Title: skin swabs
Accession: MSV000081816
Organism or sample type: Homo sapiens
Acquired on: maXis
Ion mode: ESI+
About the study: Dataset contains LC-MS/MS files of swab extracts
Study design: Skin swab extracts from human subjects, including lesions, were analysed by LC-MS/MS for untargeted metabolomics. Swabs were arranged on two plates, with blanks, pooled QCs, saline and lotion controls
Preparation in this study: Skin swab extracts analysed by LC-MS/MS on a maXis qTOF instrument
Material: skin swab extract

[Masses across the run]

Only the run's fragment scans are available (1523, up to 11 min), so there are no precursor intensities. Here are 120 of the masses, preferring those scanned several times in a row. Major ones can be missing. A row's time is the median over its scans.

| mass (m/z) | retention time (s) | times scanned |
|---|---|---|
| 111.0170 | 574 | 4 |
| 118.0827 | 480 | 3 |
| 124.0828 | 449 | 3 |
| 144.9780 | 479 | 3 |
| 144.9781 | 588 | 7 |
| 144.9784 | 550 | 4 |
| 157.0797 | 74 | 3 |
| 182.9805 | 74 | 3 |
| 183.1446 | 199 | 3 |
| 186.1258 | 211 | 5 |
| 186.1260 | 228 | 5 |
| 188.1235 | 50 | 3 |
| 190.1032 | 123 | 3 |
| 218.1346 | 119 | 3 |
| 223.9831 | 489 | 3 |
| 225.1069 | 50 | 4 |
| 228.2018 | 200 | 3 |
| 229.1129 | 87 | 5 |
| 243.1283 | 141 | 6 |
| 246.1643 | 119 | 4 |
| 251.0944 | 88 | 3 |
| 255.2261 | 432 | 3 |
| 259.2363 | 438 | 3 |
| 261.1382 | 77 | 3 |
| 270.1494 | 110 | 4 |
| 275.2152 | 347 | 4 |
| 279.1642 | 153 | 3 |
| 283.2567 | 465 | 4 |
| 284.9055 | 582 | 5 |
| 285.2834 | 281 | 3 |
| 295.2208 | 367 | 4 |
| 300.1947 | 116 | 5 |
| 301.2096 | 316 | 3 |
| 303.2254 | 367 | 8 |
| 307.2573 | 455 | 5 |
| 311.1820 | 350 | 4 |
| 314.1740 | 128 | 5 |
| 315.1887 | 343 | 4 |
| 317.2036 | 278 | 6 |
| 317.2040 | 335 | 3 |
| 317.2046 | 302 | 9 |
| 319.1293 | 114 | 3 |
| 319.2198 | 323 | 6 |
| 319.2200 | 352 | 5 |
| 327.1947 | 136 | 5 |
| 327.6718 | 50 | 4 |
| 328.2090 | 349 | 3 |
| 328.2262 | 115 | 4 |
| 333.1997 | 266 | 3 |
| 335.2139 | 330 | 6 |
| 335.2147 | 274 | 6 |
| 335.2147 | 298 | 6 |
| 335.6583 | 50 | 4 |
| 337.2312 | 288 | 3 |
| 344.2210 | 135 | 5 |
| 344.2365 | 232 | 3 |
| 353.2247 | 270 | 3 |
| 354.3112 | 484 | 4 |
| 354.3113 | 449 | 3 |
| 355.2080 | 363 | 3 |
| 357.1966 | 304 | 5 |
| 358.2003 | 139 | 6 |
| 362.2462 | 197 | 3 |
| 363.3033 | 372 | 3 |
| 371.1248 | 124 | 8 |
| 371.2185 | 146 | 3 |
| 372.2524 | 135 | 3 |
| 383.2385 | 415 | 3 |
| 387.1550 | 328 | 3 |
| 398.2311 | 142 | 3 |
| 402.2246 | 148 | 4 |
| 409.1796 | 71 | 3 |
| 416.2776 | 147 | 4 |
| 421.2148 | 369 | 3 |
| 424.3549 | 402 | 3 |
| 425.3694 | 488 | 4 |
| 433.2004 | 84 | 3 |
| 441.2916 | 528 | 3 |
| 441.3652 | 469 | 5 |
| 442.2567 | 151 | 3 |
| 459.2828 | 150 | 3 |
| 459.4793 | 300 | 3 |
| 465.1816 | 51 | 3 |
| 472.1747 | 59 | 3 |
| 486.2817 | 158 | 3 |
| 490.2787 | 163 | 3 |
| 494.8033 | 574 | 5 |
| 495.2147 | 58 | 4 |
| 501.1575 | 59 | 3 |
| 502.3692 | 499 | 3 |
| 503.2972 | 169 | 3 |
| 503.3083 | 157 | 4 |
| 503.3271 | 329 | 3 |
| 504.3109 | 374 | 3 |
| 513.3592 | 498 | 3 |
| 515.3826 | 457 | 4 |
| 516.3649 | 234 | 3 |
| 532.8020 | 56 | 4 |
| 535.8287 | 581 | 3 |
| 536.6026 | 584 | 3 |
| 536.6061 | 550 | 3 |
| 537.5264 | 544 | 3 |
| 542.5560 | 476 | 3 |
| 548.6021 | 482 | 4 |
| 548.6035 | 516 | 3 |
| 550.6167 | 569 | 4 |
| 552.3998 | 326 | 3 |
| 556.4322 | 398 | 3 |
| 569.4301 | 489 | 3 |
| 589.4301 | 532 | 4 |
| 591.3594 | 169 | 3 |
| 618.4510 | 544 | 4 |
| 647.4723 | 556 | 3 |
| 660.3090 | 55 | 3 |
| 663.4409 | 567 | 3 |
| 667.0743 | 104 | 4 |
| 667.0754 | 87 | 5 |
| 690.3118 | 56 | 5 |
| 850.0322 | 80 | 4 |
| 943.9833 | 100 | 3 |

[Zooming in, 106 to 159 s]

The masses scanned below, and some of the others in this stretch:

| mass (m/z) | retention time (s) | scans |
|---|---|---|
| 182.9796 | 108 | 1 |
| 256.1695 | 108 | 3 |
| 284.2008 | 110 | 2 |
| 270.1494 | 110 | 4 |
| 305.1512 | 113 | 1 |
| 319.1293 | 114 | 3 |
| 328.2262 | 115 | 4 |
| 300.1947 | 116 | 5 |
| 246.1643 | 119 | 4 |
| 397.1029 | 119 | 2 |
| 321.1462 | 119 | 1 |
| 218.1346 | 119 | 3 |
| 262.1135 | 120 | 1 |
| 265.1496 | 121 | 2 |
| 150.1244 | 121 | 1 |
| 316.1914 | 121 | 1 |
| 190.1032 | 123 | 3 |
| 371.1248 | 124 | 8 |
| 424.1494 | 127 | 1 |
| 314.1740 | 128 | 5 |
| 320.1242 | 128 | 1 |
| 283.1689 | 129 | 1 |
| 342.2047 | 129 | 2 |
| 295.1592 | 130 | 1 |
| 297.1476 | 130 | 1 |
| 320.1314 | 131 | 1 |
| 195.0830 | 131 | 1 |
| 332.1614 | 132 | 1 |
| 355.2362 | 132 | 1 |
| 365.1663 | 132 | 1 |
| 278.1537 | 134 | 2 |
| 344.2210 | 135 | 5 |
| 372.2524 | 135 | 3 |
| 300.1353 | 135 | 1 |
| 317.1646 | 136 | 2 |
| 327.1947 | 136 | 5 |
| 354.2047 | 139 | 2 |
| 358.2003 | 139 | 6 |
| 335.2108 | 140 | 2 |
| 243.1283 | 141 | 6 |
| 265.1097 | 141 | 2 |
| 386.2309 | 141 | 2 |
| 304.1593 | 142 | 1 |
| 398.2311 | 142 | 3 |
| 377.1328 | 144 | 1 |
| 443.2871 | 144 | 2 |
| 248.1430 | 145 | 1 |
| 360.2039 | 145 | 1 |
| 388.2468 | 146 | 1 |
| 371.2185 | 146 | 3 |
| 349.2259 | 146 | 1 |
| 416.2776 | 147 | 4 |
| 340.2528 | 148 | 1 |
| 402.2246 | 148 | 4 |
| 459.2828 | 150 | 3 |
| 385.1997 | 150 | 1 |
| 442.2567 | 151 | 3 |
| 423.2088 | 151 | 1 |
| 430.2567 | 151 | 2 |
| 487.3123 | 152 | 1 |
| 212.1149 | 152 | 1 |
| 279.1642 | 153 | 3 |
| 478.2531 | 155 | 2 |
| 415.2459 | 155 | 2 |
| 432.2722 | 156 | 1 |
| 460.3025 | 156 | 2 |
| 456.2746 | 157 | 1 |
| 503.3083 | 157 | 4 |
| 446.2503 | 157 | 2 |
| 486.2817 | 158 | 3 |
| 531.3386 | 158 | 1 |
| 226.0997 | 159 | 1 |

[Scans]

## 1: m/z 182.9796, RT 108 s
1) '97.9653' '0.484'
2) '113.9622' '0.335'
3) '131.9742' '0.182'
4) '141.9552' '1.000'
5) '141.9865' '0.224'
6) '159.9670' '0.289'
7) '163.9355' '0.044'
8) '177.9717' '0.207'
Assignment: Likely inorganic or metal-containing ion.

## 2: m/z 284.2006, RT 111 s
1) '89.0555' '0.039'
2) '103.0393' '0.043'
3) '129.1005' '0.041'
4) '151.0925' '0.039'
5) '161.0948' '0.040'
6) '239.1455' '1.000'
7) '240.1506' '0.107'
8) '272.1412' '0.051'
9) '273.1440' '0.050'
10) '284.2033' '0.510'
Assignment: Ranked ion formulas (unconfirmed): C19H26NO+, score 0.58. If right, neutral C19H25NO, [M+H]+. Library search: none.

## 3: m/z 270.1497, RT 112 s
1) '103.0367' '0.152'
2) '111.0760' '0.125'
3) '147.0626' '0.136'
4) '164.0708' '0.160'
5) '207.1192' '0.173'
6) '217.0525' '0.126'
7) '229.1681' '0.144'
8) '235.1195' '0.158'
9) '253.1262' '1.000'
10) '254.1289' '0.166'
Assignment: Ranked ion formulas (unconfirmed): C14H24NO2S+, score 0.13. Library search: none.

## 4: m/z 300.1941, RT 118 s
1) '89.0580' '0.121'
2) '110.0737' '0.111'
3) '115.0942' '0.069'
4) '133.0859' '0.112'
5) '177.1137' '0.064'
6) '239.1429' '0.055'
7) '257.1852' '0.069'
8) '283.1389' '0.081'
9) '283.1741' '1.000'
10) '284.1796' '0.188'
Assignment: Ion formula probably C19H26NO2+. Much of the strong signal is not assigned to this ion.

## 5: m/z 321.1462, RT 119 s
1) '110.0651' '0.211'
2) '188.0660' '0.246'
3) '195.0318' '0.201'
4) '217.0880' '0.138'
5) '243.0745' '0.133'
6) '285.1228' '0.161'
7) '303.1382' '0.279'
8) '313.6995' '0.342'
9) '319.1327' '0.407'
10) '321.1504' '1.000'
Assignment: Mass differences fit H2O to 303.1382, 2 H2O to 285.1228. No formula scored well. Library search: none.

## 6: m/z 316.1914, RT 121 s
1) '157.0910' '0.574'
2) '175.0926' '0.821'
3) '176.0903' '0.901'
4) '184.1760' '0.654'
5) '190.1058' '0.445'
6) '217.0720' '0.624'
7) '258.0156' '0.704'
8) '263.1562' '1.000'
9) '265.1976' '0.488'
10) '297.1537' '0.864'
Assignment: Ion formula probably C19H26NO3+. A better scan would help confirm this. Much of the strong signal is not assigned to this ion.

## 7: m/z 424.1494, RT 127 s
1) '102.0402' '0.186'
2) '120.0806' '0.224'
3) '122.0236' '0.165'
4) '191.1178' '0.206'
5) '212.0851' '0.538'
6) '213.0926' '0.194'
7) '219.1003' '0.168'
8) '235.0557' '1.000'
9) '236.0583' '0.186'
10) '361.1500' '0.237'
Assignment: Ranked ion formulas (unconfirmed): C22H22N3O6+, score 0.16. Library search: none.

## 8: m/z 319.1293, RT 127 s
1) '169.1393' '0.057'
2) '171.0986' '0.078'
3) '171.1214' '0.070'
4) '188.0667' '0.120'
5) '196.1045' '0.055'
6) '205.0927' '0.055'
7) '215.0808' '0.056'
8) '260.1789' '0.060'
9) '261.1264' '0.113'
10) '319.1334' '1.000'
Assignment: Ion formula probably C19H20NaO3+. This ion alone may not settle the call.

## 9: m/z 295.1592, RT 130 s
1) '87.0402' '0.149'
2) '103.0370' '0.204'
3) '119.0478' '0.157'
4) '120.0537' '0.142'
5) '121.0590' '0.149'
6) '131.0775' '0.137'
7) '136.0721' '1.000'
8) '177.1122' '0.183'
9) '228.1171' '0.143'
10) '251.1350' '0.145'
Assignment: Small ions: 103.0370 C4H7O3+. Ranked ion formulas (unconfirmed): C10H23N4O6+, score 0.13. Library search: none.

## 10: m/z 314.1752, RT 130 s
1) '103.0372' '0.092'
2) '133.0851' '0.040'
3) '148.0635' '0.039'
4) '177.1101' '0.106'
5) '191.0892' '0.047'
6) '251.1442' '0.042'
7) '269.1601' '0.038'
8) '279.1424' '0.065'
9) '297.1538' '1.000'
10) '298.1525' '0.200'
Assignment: Ion formula C19H24NO3+; adduct and structure open. Much of the strong signal is not assigned to this ion.

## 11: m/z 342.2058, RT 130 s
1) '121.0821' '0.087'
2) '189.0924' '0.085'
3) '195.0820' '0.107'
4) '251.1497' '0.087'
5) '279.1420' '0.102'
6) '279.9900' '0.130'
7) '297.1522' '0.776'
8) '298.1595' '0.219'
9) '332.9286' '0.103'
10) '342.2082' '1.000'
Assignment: No formula scored well. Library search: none.

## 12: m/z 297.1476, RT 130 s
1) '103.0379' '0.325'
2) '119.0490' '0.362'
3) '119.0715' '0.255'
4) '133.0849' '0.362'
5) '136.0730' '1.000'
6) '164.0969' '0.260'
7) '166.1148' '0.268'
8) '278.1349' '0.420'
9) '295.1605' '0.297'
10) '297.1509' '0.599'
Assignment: Ion formula probably C19H21O3+. This ion alone may not settle the call. Much of the strong signal is not assigned to this ion.

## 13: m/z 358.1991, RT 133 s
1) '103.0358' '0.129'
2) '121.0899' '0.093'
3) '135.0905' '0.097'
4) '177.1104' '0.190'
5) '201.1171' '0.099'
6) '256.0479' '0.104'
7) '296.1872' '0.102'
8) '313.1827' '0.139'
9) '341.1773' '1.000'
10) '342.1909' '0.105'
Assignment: Ion formula probably C21H28NO4+. A better scan would help confirm this.

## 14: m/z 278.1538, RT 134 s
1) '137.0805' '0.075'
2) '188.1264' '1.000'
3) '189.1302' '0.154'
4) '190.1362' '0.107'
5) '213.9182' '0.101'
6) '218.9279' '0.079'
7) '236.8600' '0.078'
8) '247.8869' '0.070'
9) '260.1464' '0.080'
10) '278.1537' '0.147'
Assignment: Ranked ion formulas (unconfirmed): C11H24N3O3S+, score 0.55; C12H25NO4P+, score 0.14. If right, neutral C11H23N3O3S, [M+H]+. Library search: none.

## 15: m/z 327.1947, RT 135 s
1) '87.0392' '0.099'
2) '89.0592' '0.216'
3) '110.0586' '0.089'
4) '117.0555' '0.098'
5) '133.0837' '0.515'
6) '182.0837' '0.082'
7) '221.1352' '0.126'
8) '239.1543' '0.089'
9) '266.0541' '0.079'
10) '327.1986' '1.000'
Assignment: Ion formula probably C18H31O3S+. A better scan would help confirm this.

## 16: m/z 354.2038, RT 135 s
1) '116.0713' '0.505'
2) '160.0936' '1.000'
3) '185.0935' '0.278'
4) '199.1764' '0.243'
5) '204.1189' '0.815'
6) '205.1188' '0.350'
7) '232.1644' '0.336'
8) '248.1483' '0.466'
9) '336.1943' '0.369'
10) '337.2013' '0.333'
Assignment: Mass differences fit H2O to 336.1943. Small ions: 116.0713 C5H10NO2+. No formula scored well. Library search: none.

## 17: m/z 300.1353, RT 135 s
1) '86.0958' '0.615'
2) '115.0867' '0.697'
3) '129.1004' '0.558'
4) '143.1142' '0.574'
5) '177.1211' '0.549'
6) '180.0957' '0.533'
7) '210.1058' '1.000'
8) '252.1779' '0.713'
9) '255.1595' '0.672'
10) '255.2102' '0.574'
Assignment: Small ions: 115.0867 C5H11N2O+, 86.0958 C5H12N+. No formula scored well. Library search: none.

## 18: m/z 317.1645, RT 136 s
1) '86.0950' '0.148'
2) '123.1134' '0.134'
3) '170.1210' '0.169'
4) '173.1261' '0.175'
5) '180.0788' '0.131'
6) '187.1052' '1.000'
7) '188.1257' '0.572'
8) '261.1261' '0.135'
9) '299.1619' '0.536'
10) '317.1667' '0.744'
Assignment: Small ions: 86.0950 C5H12N+. No formula scored well. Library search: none.

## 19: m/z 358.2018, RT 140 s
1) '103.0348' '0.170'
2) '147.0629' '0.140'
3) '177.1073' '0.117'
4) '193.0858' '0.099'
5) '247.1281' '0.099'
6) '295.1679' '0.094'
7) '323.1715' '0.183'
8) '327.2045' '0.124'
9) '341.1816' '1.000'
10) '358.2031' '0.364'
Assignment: Ion formula probably C21H28NO4+. A better scan would help confirm this. Much of the strong signal is not assigned to this ion.

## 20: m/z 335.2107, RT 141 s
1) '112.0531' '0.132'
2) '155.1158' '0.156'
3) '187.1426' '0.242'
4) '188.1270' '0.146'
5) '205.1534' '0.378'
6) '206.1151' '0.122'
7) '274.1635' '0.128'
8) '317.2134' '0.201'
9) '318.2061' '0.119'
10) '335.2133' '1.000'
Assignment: No formula scored well. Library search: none.

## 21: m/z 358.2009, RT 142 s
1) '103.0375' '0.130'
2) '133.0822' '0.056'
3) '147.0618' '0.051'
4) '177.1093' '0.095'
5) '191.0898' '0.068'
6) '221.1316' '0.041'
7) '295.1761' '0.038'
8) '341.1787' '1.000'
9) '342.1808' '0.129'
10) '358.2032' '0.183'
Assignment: Ion formula probably C21H28NO4+. A better scan would help confirm this.

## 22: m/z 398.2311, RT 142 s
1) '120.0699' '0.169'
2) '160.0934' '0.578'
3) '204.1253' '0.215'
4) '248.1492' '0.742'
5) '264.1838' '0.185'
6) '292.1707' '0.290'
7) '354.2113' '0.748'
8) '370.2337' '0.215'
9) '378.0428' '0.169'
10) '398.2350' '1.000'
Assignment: Mass differences fit CO to 370.2337. No formula scored well. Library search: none.

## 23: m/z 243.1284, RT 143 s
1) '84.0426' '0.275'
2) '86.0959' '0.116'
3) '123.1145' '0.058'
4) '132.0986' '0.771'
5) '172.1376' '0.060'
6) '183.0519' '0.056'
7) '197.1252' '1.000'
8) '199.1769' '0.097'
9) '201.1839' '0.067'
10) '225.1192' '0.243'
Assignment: Mass differences fit H2O to 225.1192. Small ions: 86.0959 C5H12N+. No formula scored well. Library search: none.

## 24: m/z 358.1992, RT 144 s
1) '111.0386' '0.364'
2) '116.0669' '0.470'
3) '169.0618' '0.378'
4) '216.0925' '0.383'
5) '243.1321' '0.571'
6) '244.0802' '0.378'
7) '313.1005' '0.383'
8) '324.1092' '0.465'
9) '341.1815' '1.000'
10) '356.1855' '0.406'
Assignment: Ion formula probably C21H28NO4+. A better scan would help confirm this. Much of the strong signal is not assigned to this ion.

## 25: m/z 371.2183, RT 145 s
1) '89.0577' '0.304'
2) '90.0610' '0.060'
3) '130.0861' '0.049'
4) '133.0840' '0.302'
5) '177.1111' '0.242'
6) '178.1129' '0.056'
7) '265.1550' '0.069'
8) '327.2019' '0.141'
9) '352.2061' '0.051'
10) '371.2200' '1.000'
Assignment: Ion formula probably C21H32NaO4+. This ion alone may not settle the call.

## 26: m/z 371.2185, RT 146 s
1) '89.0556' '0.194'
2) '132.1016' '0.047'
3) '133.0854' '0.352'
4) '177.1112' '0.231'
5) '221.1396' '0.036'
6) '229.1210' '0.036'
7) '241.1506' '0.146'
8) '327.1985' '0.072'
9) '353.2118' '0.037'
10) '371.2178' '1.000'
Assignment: Ion formula probably C21H32NaO4+. This ion alone may not settle the call.

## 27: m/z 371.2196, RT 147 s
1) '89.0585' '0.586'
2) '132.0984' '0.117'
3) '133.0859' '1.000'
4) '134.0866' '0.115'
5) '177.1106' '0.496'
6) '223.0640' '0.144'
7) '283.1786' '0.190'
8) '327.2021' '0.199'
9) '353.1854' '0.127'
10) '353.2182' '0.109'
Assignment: Small ions: 89.0585 C4H9O2+. No formula scored well. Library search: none.

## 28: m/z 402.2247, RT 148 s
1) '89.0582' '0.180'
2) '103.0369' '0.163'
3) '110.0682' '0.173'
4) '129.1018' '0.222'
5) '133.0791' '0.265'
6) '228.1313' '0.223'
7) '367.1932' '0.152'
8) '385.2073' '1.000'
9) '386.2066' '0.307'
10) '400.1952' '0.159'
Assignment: Small ions: 103.0369 C4H7O3+, 89.0582 C4H9O2+. No formula scored well. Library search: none.

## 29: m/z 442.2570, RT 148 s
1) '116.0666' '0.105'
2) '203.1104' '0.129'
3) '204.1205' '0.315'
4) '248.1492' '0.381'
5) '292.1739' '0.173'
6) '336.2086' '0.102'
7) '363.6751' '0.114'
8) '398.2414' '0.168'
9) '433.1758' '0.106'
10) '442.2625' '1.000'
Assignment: No formula scored well. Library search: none.

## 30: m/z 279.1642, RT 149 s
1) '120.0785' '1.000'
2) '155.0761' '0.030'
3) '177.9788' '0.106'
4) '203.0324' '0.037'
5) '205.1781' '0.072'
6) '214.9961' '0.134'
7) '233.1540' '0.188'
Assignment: Ranked ion formulas (unconfirmed): C13H27O4S+, score 0.13. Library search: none.

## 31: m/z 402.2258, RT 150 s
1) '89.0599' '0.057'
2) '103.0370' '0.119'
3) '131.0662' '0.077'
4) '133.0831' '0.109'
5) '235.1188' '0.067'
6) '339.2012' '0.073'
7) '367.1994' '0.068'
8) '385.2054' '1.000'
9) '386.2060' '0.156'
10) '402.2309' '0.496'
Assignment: Small ions: 103.0370 C4H7O3+, 89.0599 C4H9O2+. No formula scored well. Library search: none.

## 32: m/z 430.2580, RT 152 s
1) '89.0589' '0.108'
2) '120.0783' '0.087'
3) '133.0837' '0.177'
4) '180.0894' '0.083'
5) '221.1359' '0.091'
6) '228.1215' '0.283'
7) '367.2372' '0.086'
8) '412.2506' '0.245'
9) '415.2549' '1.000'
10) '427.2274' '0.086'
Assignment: Mass differences fit H2O to 412.2506. Small ions: 89.0589 C4H9O2+. No formula scored well. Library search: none.

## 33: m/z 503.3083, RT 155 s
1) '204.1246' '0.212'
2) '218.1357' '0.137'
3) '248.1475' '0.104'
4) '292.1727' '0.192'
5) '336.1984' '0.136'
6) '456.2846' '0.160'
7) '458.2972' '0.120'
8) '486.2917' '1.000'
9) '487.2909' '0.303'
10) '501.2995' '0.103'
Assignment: Ion formula probably C22H47O12+. A better scan would help confirm this. Much of the strong signal is not assigned to this ion.

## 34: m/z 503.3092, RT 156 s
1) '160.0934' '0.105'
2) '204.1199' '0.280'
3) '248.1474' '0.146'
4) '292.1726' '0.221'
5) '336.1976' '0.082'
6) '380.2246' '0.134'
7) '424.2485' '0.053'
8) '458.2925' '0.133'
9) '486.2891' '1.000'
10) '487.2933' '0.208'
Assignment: Ion formula probably C22H47O12+. A better scan would help confirm this.

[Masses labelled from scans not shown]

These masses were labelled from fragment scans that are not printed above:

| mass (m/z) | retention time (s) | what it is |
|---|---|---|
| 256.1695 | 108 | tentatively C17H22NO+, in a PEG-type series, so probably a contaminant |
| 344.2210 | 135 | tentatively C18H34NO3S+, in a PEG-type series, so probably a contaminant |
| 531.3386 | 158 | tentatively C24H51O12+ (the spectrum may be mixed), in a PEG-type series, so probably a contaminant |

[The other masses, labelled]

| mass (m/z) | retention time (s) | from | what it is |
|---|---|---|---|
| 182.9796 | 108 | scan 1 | probably an inorganic or metal-containing ion |
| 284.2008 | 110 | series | probably an ethoxylated polymer, one of a series 44.026 Da apart in neutral mass |
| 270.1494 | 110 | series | probably an ethoxylated polymer, one of a series 44.026 Da apart in neutral mass |
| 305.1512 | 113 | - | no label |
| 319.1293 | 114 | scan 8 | tentatively C19H20NaO3+ |
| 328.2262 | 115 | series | probably an ethoxylated polymer, one of a series 44.026 Da apart in neutral mass |
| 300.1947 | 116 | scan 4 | tentatively C19H26NO2+ (the spectrum may be mixed), in a PEG-type series, so probably a contaminant |
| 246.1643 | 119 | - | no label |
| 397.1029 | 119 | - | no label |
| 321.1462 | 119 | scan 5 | no label |
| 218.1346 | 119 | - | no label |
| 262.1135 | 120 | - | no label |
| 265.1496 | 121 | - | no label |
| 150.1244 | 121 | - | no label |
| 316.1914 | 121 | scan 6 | tentatively C19H26NO3+ (the spectrum may be mixed) |
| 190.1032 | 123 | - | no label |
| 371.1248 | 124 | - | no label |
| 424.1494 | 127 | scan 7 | no label |
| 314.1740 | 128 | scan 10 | probably C19H24NO3+ (the spectrum may be mixed), in a PEG-type series, so probably a contaminant |
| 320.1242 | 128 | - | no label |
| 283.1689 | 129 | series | probably an ethoxylated polymer, one of a series 44.026 Da apart in neutral mass |
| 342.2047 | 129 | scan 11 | no label |
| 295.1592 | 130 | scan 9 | no label |
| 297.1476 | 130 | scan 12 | tentatively C19H21O3+ (the spectrum may be mixed) |
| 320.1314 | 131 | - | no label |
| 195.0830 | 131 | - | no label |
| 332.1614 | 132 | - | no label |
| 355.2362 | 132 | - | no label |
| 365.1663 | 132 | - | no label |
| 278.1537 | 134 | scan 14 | no label |
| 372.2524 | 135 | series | probably an ethoxylated polymer, one of a series 44.026 Da apart in neutral mass |
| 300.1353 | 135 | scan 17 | no label |
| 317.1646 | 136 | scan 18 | no label |
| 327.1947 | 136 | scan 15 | tentatively C18H31O3S+, in a PEG-type series, so probably a contaminant |
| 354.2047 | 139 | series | probably an ethoxylated polymer, one of a series 44.026 Da apart in neutral mass |
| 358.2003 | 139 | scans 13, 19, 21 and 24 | tentatively C21H28NO4+, in a PEG-type series, so probably a contaminant |
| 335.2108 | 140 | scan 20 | no label |
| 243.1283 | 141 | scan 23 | no label |
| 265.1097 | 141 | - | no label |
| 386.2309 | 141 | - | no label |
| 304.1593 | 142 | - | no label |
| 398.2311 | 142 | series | probably an ethoxylated polymer, one of a series 44.026 Da apart in neutral mass |
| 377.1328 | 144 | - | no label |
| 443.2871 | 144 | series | probably an ethoxylated polymer, one of a series 44.026 Da apart in neutral mass |
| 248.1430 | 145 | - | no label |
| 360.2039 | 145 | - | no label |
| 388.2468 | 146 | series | probably an ethoxylated polymer, one of a series 44.026 Da apart in neutral mass |
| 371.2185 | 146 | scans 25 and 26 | tentatively C21H32NaO4+, in a PEG-type series, so probably a contaminant |
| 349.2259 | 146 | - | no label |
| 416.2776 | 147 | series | probably an ethoxylated polymer, one of a series 44.026 Da apart in neutral mass |
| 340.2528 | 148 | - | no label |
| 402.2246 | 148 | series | probably an ethoxylated polymer, one of a series 44.026 Da apart in neutral mass |
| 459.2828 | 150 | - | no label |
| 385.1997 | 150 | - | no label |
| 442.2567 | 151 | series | probably an ethoxylated polymer, one of a series 44.026 Da apart in neutral mass |
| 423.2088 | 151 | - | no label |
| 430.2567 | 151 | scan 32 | no label |
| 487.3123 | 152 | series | probably an ethoxylated polymer, one of a series 44.026 Da apart in neutral mass |
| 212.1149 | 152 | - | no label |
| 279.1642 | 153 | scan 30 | no label |
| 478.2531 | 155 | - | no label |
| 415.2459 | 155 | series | probably an ethoxylated polymer, one of a series 44.026 Da apart in neutral mass |
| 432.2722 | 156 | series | probably an ethoxylated polymer, one of a series 44.026 Da apart in neutral mass |
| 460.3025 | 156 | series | probably an ethoxylated polymer, one of a series 44.026 Da apart in neutral mass |
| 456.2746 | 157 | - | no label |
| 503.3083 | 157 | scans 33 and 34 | tentatively C22H47O12+ (the spectrum may be mixed) |
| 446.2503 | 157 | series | probably an ethoxylated polymer, one of a series 44.026 Da apart in neutral mass |
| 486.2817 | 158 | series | probably an ethoxylated polymer, one of a series 44.026 Da apart in neutral mass |
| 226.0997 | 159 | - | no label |